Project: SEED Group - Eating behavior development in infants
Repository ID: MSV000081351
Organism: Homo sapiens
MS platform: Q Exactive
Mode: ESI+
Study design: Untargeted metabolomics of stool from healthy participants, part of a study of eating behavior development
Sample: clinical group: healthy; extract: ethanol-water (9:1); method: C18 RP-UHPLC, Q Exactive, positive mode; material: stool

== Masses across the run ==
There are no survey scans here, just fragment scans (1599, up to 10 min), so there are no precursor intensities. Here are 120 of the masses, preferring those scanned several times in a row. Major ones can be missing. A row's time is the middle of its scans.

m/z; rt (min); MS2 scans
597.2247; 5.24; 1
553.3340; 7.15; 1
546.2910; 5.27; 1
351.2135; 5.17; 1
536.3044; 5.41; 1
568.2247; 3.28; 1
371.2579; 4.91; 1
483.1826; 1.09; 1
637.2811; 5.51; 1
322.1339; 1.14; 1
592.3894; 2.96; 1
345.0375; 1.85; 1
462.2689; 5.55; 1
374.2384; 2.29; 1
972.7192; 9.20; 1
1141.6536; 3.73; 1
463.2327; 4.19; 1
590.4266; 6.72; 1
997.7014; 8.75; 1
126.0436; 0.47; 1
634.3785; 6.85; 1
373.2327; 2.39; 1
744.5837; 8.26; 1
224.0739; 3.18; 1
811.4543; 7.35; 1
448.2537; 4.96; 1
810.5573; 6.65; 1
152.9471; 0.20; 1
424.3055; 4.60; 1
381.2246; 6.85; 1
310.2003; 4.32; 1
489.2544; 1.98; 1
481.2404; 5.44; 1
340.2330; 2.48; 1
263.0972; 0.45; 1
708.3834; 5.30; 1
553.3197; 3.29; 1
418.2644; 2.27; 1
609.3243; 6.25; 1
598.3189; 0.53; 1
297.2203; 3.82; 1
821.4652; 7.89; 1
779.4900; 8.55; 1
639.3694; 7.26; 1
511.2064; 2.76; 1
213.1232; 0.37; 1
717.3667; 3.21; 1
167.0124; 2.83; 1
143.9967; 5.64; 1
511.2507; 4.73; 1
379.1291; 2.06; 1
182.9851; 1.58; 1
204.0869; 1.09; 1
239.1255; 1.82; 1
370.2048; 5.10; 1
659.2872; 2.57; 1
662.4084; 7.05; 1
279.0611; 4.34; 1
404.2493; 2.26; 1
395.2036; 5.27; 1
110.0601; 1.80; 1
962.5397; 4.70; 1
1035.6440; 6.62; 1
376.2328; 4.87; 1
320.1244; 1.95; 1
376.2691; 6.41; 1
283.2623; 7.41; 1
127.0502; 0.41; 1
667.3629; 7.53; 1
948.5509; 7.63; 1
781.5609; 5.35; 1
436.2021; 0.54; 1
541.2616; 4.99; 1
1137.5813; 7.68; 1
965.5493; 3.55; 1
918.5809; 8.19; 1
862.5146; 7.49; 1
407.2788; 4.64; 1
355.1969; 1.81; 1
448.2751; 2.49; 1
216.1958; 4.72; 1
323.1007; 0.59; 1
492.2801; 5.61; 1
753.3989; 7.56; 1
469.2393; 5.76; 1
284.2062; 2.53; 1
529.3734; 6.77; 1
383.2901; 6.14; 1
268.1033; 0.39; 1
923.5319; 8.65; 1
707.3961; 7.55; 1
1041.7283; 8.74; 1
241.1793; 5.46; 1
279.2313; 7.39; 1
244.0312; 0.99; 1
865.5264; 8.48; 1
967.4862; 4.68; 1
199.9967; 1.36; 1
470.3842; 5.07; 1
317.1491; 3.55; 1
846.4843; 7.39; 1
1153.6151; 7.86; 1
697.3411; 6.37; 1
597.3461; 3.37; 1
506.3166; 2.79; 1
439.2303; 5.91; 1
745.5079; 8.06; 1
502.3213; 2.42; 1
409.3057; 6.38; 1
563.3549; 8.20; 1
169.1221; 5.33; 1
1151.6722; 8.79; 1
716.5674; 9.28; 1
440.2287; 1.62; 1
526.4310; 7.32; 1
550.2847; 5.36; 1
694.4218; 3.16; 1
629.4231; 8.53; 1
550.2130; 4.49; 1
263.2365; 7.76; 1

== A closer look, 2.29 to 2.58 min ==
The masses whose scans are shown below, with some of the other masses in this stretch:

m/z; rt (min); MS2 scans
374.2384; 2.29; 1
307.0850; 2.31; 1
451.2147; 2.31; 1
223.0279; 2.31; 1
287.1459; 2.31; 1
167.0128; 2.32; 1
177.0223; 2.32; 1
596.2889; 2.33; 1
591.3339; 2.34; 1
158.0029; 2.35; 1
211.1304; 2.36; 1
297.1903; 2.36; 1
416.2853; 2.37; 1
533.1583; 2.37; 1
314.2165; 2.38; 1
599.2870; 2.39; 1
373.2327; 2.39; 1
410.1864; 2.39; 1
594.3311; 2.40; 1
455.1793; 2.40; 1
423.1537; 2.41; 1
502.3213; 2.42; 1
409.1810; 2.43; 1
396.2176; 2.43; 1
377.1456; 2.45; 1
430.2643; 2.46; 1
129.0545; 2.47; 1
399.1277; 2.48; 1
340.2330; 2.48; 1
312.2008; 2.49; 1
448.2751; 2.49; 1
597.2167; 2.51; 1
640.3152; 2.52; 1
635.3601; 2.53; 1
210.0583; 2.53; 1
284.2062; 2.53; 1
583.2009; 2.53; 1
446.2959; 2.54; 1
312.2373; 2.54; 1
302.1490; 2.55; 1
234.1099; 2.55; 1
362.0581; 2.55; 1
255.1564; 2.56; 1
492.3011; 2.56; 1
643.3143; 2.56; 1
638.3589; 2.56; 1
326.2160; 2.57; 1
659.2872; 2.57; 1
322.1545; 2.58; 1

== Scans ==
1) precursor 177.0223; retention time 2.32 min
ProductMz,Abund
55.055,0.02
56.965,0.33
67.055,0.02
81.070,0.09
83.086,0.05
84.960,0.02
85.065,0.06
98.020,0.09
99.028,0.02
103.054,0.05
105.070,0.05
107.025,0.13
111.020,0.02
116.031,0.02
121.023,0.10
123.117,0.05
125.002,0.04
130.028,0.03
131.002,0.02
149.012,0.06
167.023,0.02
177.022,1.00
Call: Fragments with one fitting formula: 103.054 C8H7+, 85.065 C5H9O+, 81.070 C6H9+, 67.055 C5H7+, 55.055 C4H7+. Formula: undetermined. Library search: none.

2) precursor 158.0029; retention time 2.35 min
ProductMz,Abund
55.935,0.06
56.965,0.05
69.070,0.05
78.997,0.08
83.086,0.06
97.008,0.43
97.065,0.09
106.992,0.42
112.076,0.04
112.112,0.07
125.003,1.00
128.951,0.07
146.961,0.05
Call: Formula: undetermined. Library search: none.

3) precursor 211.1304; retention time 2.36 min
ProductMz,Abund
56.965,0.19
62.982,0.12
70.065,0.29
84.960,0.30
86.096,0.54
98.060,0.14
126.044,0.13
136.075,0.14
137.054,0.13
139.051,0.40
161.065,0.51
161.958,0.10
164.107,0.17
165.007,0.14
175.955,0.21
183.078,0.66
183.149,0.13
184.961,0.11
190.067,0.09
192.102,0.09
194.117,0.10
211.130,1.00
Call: Fragments with one fitting formula: 164.107 C10H14NO+, 136.075 C8H10NO+, 86.096 C5H12N+. Formula: undetermined. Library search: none.

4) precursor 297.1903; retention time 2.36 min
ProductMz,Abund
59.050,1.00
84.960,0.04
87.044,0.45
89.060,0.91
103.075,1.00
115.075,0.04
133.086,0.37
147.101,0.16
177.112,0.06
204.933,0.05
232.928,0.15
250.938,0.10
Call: Likely hexaethylene glycol monomethyl ether, COCCOCCOCCOCCOCCOCCO (C13H28O7, [M+H]+). Confidence 0.72.
Fragment ions:
m/z 177.112 C8H17O4+ (loss of C5H12O3)
m/z 147.101 C7H15O3+ (loss of C6H14O4)
m/z 115.075 C6H11O2+
m/z 103.075 C5H11O2+ (loss of C8H18O5)
m/z 89.060 C4H9O2+
m/z 87.044 C4H7O2+
m/z 59.050 C3H7O+
Candidates for C13H28O7 [M+H]+, with the chance of each:
hexaethylene glycol monomethyl ether, COCCOCCOCCOCCOCCOCCO 72%
not listed 28%

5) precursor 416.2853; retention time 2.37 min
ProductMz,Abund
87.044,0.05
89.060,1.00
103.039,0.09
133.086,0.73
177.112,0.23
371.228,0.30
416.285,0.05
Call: C18H42NO9+; most likely C18H38O9 as [M+NH4]+. No structure assigned. Confidence 0.84. Class: Organooxygen compounds.
Fragment ions:
m/z 416.285 C18H42NO9+ (precursor)
m/z 371.228 C16H35O9+ (loss of C2H7N)
m/z 177.112 C8H17O4+
m/z 103.039 C4H7O3+
m/z 89.060 C4H9O2+
m/z 87.044 C4H7O2+
Candidates for C18H38O9 [M+NH4]+, with the chance of each:
3,6,9,12,15,18,21,24-octaoxahexacosan-1-ol, CCOCCOCCOCCOCCOCCOCCOCCOCCO 41%
not listed 59%

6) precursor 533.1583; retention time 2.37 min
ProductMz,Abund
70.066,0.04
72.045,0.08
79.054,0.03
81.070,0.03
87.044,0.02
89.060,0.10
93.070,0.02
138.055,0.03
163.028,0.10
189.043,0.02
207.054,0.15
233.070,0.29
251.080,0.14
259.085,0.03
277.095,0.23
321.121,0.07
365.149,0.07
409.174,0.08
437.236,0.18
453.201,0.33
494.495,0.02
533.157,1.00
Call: Mass differences fit SO3 to 453.201. Fragments with one fitting formula: 93.070 C7H9+, 89.060 C4H9O2+, 87.044 C4H7O2+, 81.070 C6H9+, 79.054 C6H7+, 72.045 C3H6NO+, 70.066 C4H8N+. Formula: undetermined. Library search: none.

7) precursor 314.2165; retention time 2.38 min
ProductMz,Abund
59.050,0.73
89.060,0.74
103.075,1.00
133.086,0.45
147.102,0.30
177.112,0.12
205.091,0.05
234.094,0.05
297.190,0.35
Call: Elutes with scan 4, and together they fit one molecule, C13H28O7, as [M+H]+ there and [M+NH4]+ here. Likely hexaethylene glycol monomethyl ether, COCCOCCOCCOCCOCCOCCO (C13H28O7, [M+NH4]+). Confidence 0.78. Class: Organooxygen compounds.
Fragment ions:
m/z 297.190 C13H29O7+ (loss of NH3)
m/z 147.102 C7H15O3+
m/z 103.075 C5H11O2+
m/z 89.060 C4H9O2+
m/z 59.050 C3H7O+
Candidates for C13H28O7 [M+NH4]+, with the chance of each:
hexaethylene glycol monomethyl ether, COCCOCCOCCOCCOCCOCCO 78%
not listed 22%

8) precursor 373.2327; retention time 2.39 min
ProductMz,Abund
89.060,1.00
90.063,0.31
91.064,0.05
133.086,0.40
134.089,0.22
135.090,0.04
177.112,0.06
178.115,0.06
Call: Fragments with one fitting formula: 89.060 C4H9O2+. Formula: undetermined. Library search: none.

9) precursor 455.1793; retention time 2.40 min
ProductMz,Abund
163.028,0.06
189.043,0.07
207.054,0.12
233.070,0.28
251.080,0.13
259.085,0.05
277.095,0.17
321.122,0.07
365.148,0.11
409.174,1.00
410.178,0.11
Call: Likely metal adduct ion. Confidence 0.56.

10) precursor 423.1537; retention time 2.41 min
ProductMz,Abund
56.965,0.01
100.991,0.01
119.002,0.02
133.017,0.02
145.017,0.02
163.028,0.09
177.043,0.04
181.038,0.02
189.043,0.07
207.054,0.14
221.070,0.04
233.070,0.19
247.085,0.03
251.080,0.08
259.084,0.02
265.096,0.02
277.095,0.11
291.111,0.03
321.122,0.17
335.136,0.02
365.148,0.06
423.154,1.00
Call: Likely metal adduct ion. Confidence 0.51.

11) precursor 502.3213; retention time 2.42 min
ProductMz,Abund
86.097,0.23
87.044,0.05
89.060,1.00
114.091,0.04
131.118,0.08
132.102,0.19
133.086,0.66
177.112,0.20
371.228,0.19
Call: Best ion formula, uncertain: C22H48NO11+. This scan alone may not settle the call. Confidence 0.82.
Fragment ions:
m/z 371.228 C16H35O9+ (loss of C6H13NO2)
m/z 177.112 C8H17O4+
m/z 89.060 C4H9O2+
m/z 87.044 C4H7O2+

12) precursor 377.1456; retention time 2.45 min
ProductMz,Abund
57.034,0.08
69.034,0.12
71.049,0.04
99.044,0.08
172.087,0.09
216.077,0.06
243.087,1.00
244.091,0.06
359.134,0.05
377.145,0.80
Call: Neutral formula C17H20N4O6 ([M+H]+); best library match Riboflavin, SMILES Cc1cc2nc3c(=O)[nH]c(=O)nc-3n(CC(O)C(O)C(O)CO)c2cc1C. Isomers are not excluded. Belongs to Pteridines and derivatives.
Fragment ions:
m/z 377.145 C17H21N4O6+ (precursor)
m/z 359.134 C17H19N4O5+ (loss of H2O)
m/z 243.087 C12H11N4O2+ (loss of C5H10O4)
m/z 216.077 C11H10N3O2+ (loss of C6H11NO4)
m/z 172.087 C10H10N3+
m/z 99.044 C5H7O2+
m/z 71.049 C4H7O+
m/z 69.034 C4H5O+
m/z 57.034 C3H5O+

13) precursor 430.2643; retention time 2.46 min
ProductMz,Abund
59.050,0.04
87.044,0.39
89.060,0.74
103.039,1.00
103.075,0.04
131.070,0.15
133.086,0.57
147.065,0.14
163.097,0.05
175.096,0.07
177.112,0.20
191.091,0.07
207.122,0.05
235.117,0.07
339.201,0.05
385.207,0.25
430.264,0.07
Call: Tentatively CCOC(=O)COCCOCCOCCOCCOCCOCCOCCO (C18H36O10, [M+NH4]+). Confidence 0.69. Class: Carboxylic acids and derivatives.
Fragment ions:
m/z 430.264 C18H40NO10+ (precursor)
m/z 385.207 C16H33O10+ (loss of C2H7N)
m/z 339.201 C15H31O8+ (loss of C3H9NO2)
m/z 235.117 C10H19O6+
m/z 207.122 C9H19O5+
m/z 191.091 C8H15O5+
m/z 177.112 C8H17O4+
m/z 175.096 C8H15O4+
m/z 163.097 C7H15O4+
m/z 147.065 C6H11O4+
m/z 131.070 C6H11O3+
m/z 103.075 C5H11O2+
m/z 103.039 C4H7O3+
m/z 89.060 C4H9O2+
m/z 87.044 C4H7O2+
m/z 59.050 C3H7O+
Candidates for C18H36O10 [M+NH4]+, with the chance of each:
CCOC(=O)COCCOCCOCCOCCOCCOCCOCCO 69%
COC(=O)CCOCCOCCOCCOCCOCCOCCOCCO 5%
not listed 26%

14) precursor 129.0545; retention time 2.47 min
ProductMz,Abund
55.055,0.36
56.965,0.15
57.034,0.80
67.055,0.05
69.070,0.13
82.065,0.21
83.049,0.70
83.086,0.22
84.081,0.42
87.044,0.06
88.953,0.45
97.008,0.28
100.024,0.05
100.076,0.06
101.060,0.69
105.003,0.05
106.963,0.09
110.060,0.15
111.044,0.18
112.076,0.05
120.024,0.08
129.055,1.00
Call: Mass differences fit H2O to 111.044, CO to 101.060, CH2O2 to 83.049, C2H2O3 to 55.055. Fragments with one fitting formula: 111.044 C6H7O2+, 101.060 C5H9O2+, 87.044 C4H7O2+, 83.049 C5H7O+, 69.070 C5H9+, 67.055 C5H7+, 57.034 C3H5O+, 55.055 C4H7+. Formula: undetermined. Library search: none.

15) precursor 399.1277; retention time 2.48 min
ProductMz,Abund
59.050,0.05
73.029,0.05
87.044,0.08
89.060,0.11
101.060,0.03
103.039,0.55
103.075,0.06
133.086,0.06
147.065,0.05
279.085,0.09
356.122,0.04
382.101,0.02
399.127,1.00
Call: Elutes with scan 12, and the two masses fit one molecule, C17H20N4O6, as [M+H]+ there and [M+Na]+ here. Likely Riboflavin, Cc1cc2nc3c(=O)[nH]c(=O)nc-3n(CC(O)C(O)C(O)CO)c2cc1C (C17H20N4O6, [M+Na]+). Confidence 0.85. Class: Pteridines and derivatives. This ion alone may not settle the call.
Fragment ions:
m/z 399.127 C17H20N4NaO6+ (precursor)
m/z 382.101 C17H17N3NaO6+ (loss of NH3)
m/z 356.122 C16H19N3NaO5+ (loss of HNCO)
m/z 147.065 C6H11O4+
m/z 103.075 C5H11O2+
m/z 103.039 C4H7O3+
m/z 101.060 C5H9O2+
m/z 89.060 C4H9O2+
m/z 87.044 C4H7O2+
m/z 73.029 C3H5O2+
m/z 59.050 C3H7O+

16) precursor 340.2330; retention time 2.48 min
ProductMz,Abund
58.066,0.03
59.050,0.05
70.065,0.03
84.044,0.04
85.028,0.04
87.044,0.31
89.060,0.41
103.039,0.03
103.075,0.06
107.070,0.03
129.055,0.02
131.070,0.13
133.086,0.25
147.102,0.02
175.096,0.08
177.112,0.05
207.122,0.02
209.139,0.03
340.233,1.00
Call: Best ion formula, uncertain: C15H34NO7+. This ion alone may not settle the call. Confidence 0.88.
Fragment ions:
m/z 340.233 C15H34NO7+ (precursor)
m/z 209.139 C9H21O5+ (loss of C6H13NO2)
m/z 207.122 C9H19O5+ (loss of C6H15NO2)
m/z 177.112 C8H17O4+ (loss of C7H17NO3)
m/z 175.096 C8H15O4+
m/z 147.102 C7H15O3+ (loss of C8H19NO4)
m/z 131.070 C6H11O3+
m/z 129.055 C6H9O3+
m/z 107.070 C4H11O3+
m/z 103.075 C5H11O2+
m/z 103.039 C4H7O3+
m/z 89.060 C4H9O2+
m/z 87.044 C4H7O2+
m/z 85.028 C4H5O2+
m/z 84.044 C4H6NO+
m/z 70.065 C4H8N+
m/z 59.050 C3H7O+
m/z 58.066 C3H8N+

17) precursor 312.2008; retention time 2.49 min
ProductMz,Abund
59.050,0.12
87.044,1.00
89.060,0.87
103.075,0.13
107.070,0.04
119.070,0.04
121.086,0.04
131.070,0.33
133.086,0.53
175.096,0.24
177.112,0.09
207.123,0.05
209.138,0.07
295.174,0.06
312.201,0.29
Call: C13H30NO7+; most likely C13H26O7 as [M+NH4]+. No structure assigned. Confidence 0.80.
Fragment ions:
m/z 312.201 C13H30NO7+ (precursor)
m/z 295.174 C13H27O7+ (loss of NH3)
m/z 209.138 C9H21O5+ (loss of C4H9NO2)
m/z 207.123 C9H19O5+ (loss of C4H11NO2)
m/z 177.112 C8H17O4+ (loss of C5H13NO3)
m/z 131.070 C6H11O3+
m/z 119.070 C5H11O3+ (loss of C8H19NO4)
m/z 107.070 C4H11O3+
m/z 103.075 C5H11O2+
m/z 89.060 C4H9O2+
m/z 87.044 C4H7O2+
m/z 59.050 C3H7O+
Candidates for C13H26O7 [M+NH4]+, with the chance of each:
COCCOCCOCCOCCOCCC(=O)OC 29%
OCCOCCOCCOCCOCCOCC1CO1 4%
COCCOCCOCCOCCOCCOCC=O 4%
not listed 63%

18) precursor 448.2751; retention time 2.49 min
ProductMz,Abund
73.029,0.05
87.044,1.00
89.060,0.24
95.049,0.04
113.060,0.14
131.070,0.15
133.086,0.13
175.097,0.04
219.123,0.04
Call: Best ion formula, uncertain: C18H42NO11+. Confidence 0.66.
Fragment ions:
m/z 219.123 C10H19O5+
m/z 175.097 C8H15O4+
m/z 131.070 C6H11O3+
m/z 113.060 C6H9O2+
m/z 95.049 C6H7O+
m/z 89.060 C4H9O2+
m/z 87.044 C4H7O2+
m/z 73.029 C3H5O2+

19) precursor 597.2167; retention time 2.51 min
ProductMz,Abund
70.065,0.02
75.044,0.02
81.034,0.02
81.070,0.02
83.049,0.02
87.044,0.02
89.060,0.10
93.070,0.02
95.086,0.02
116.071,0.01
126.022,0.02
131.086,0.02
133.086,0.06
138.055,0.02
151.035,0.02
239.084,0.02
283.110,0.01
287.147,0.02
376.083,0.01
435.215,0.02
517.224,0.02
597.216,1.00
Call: Fragments with one fitting formula: 138.055 C7H8NO2+, 116.071 C5H10NO2+, 95.086 C7H11+, 93.070 C7H9+, 89.060 C4H9O2+, 87.044 C4H7O2+, 83.049 C5H7O+, 81.070 C6H9+, 81.034 C5H5O+, 75.044 C3H7O2+, 70.065 C4H8N+. Formula: undetermined. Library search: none.

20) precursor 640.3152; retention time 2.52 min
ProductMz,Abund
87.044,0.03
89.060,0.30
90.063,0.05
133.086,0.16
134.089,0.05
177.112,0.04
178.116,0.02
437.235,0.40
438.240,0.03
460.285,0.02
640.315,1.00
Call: C26H51NNaO15+; most likely C26H51NO15 as [M+Na]+. No structure assigned. This ion alone may not settle the call. Confidence 0.82.
Fragment ions:
m/z 640.315 C26H51NNaO15+ (precursor)
m/z 437.235 C18H38NaO10+
m/z 177.112 C8H17O4+
m/z 89.060 C4H9O2+
m/z 87.044 C4H7O2+

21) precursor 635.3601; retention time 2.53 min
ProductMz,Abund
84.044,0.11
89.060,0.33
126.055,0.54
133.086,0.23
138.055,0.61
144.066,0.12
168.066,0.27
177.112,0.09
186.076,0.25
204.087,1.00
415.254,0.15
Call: Elutes with scan 20, and together they fit one molecule, C26H51NO15, as [M+Na]+ there and [M+NH4]+ here. That would make the ion C26H55N2O15+.
Fragment ions:
m/z 415.254 C18H39O10+
m/z 204.087 C8H14NO5+
m/z 186.076 C8H12NO4+
m/z 177.112 C8H17O4+
m/z 168.066 C8H10NO3+
m/z 144.066 C6H10NO3+
m/z 138.055 C7H8NO2+
m/z 126.055 C6H8NO2+
m/z 89.060 C4H9O2+
m/z 84.044 C4H6NO+
Candidates for C26H51NO15 [M+NH4]+, with the chance of each:
CC(=O)NC1C(OCCOCCOCCOCCOCCOCCOCCOCCOCCO)OC(CO)C(O)C1O (in silico) 17%
not listed 83%

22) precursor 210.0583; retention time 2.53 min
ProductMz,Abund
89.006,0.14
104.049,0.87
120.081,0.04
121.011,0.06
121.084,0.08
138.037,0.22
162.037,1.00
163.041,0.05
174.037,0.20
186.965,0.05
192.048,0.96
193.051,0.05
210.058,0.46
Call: C10H12NO2S+; most likely C10H11NO2S as [M+H]+. No structure assigned. Confidence 0.92.
Fragment ions:
m/z 210.058 C10H12NO2S+ (precursor)
m/z 192.048 C10H10NOS+ (loss of H2O)
m/z 174.037 C10H8NS+ (loss of 2 H2O)
m/z 162.037 C9H8NS+ (loss of CH4O2)
m/z 138.037 C7H8NS+ (loss of C3H4O2)
m/z 121.011 C7H5S+ (loss of C3H7NO2)
m/z 120.081 C8H10N+ (loss of C2H2O2S)
m/z 104.049 C7H6N+ (loss of C3H6O2S)
m/z 89.006 C3H5OS+ (loss of C7H7NO)
Candidates for C10H11NO2S [M+H]+, with the chance of each:
OCC1SC(c2ccccc2)=NC1O (in silico) 14%
OCC1N=C(c2ccccc2)SC1O (in silico) 8%
not listed 78%

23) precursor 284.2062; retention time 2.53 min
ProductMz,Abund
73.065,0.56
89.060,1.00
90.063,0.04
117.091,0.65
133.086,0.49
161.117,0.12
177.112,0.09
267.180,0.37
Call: Tentatively 3,6,9,12,15-Pentaoxaheptadecan-1-ol, CCOCCOCCOCCOCCOCCO (C12H26O6, [M+NH4]+). Confidence 0.62. Class: Organooxygen compounds.
Fragment ions:
m/z 267.180 C12H27O6+ (loss of NH3)
m/z 117.091 C6H13O2+
m/z 89.060 C4H9O2+
m/z 73.065 C4H9O+
Candidates for C12H26O6 [M+NH4]+, with the chance of each:
3,6,9,12,15-Pentaoxaheptadecan-1-ol, CCOCCOCCOCCOCCOCCO 62%
not listed 38%

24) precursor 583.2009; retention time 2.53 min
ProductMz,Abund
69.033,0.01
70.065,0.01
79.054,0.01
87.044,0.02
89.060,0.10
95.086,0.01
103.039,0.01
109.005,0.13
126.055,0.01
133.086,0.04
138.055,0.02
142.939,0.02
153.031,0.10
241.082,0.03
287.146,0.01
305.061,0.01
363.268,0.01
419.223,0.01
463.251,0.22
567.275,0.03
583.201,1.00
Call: Fragments with one fitting formula: 138.055 C7H8NO2+, 126.055 C6H8NO2+, 95.086 C7H11+, 89.060 C4H9O2+, 87.044 C4H7O2+, 70.065 C4H8N+. Formula: undetermined. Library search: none.

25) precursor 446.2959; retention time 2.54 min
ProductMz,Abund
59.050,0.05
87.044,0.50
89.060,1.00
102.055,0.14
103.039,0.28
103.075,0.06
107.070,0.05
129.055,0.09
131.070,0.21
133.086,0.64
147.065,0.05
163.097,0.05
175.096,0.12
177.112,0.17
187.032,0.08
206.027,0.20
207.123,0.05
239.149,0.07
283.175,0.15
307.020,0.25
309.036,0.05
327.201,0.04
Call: C19H44NO10+; most likely C19H40O10 as [M+NH4]+. No structure assigned. Confidence 0.79. Class: Organooxygen compounds.
Fragment ions:
m/z 327.201 C14H31O8+ (loss of C5H13NO2)
m/z 283.175 C12H27O7+ (loss of C7H17NO3)
m/z 239.149 C10H23O6+
m/z 207.123 C9H19O5+
m/z 177.112 C8H17O4+
m/z 175.096 C8H15O4+
m/z 163.097 C7H15O4+
m/z 147.065 C6H11O4+
m/z 131.070 C6H11O3+
m/z 129.055 C6H9O3+
m/z 107.070 C4H11O3+
m/z 103.075 C5H11O2+
m/z 103.039 C4H7O3+
m/z 89.060 C4H9O2+
m/z 87.044 C4H7O2+
m/z 59.050 C3H7O+

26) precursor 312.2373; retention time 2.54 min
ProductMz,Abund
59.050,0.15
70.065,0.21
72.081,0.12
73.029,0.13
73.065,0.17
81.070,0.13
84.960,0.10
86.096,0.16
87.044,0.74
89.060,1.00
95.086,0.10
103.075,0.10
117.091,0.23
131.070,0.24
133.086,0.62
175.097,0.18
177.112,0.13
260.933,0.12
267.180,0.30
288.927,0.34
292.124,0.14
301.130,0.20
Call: Best ion formula, uncertain: C14H34NO6+. The call may need more than this one scan. Confidence 0.61.
Fragment ions:
m/z 267.180 C12H27O6+ (loss of C2H7N)
m/z 131.070 C6H11O3+
m/z 117.091 C6H13O2+
m/z 103.075 C5H11O2+
m/z 95.086 C7H11+
m/z 89.060 C4H9O2+
m/z 87.044 C4H7O2+
m/z 81.070 C6H9+
m/z 73.065 C4H9O+
m/z 73.029 C3H5O2+
m/z 59.050 C3H7O+

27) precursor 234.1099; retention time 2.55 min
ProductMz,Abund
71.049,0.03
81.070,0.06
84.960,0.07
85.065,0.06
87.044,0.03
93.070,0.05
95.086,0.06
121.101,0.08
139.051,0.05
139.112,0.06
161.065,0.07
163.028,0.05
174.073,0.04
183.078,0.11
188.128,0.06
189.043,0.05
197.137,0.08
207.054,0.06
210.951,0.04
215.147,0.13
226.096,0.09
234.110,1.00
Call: Best ion formula, uncertain: C11H17NNaO3+. This ion alone may not settle the call.

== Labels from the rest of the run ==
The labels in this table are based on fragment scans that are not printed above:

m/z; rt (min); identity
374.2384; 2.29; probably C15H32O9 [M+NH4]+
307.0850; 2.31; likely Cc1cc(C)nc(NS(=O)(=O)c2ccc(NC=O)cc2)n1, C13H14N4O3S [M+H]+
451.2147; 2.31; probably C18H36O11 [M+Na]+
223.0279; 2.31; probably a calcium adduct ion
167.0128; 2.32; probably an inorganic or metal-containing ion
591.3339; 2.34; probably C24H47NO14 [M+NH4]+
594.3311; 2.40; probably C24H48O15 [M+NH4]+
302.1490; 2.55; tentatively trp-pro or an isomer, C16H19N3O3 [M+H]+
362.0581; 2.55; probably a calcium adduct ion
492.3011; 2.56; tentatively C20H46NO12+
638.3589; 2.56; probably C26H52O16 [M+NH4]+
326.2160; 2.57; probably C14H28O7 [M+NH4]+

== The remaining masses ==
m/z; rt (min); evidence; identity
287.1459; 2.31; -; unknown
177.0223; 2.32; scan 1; unknown
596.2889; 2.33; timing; probably [M+Na]+ of the molecule that gives 591.3339 (C24H47NO14)
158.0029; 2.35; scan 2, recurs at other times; unknown (perhaps background, or a peak's tail)
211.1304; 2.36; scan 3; unknown
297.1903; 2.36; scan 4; likely hexaethylene glycol monomethyl ether, C13H28O7 [M+H]+, usually a lab contaminant
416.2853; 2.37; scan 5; probably C18H38O9 [M+NH4]+
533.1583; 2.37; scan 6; unknown
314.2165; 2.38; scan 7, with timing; probably [M+NH4]+ of the molecule that gives 297.1903 (likely hexaethylene glycol monomethyl ether), usually a lab contaminant
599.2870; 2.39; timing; probably [M+Na]+ of the molecule that gives 594.3311 (C24H48O15)
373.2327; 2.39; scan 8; unknown
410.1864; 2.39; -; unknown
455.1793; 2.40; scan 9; probably a metal adduct ion
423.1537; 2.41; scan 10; probably a metal adduct ion
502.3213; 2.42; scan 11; tentatively C22H48NO11+
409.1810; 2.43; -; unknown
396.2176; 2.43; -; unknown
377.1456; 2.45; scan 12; putatively Riboflavin, C17H20N4O6 [M+H]+
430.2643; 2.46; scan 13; tentatively CCOC(=O)COCCOCCOCCOCCOCCOCCOCCO, C18H36O10 [M+NH4]+, usually a lab contaminant
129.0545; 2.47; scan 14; unknown
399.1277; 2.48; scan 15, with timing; probably [M+Na]+ of the molecule that gives 377.1456 (putatively Riboflavin)
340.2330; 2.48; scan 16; tentatively C15H34NO7+
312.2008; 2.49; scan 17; probably C13H26O7 [M+NH4]+
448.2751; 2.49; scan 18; tentatively C18H42NO11+
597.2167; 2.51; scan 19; unknown
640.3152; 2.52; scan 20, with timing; probably [M+Na]+ of the molecule that gives 635.3601 (C26H51NO15)
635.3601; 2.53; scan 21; probably C26H51NO15 [M+NH4]+
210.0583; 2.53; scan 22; probably C10H11NO2S [M+H]+
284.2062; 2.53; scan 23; tentatively 3,6,9,12,15-Pentaoxaheptadecan-1-ol, C12H26O6 [M+NH4]+, usually a lab contaminant
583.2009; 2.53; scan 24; unknown
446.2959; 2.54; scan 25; probably C19H40O10 [M+NH4]+, in a PEG-type series, so probably a contaminant
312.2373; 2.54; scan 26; tentatively C14H34NO6+
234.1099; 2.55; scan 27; tentatively C11H17NNaO3+
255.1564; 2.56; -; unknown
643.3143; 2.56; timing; probably [M+Na]+ of the molecule that gives 638.3589 (C26H52O16)
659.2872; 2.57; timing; probably [M+K]+ of the molecule that gives 638.3589 (C26H52O16)
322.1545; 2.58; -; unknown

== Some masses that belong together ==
- At 2.34 min, 2 masses probably come from one molecule, C24H47NO14: 591.3339 [M+NH4]+ and 596.2889 [M+Na]+.
- At 2.36 min, 2 masses probably come from one molecule, likely hexaethylene glycol monomethyl ether (C13H28O7), usually a lab contaminant: 297.1903 [M+H]+ and 314.2165 [M+NH4]+.
- At 2.40 min, 2 masses probably come from one molecule, C24H48O15: 594.3311 [M+NH4]+ and 599.2870 [M+Na]+.
- At 2.45 min, 2 masses probably come from one molecule, putatively Riboflavin (C17H20N4O6): 377.1456 [M+H]+ and 399.1277 [M+Na]+.
- At 2.53 min, 2 masses probably come from one molecule, C26H51NO15: 635.3601 [M+NH4]+ and 640.3152 [M+Na]+.
- At 2.56 min, 3 masses probably come from one molecule, C26H52O16: 638.3589 [M+NH4]+, 643.3143 [M+Na]+ and 659.2872 [M+K]+.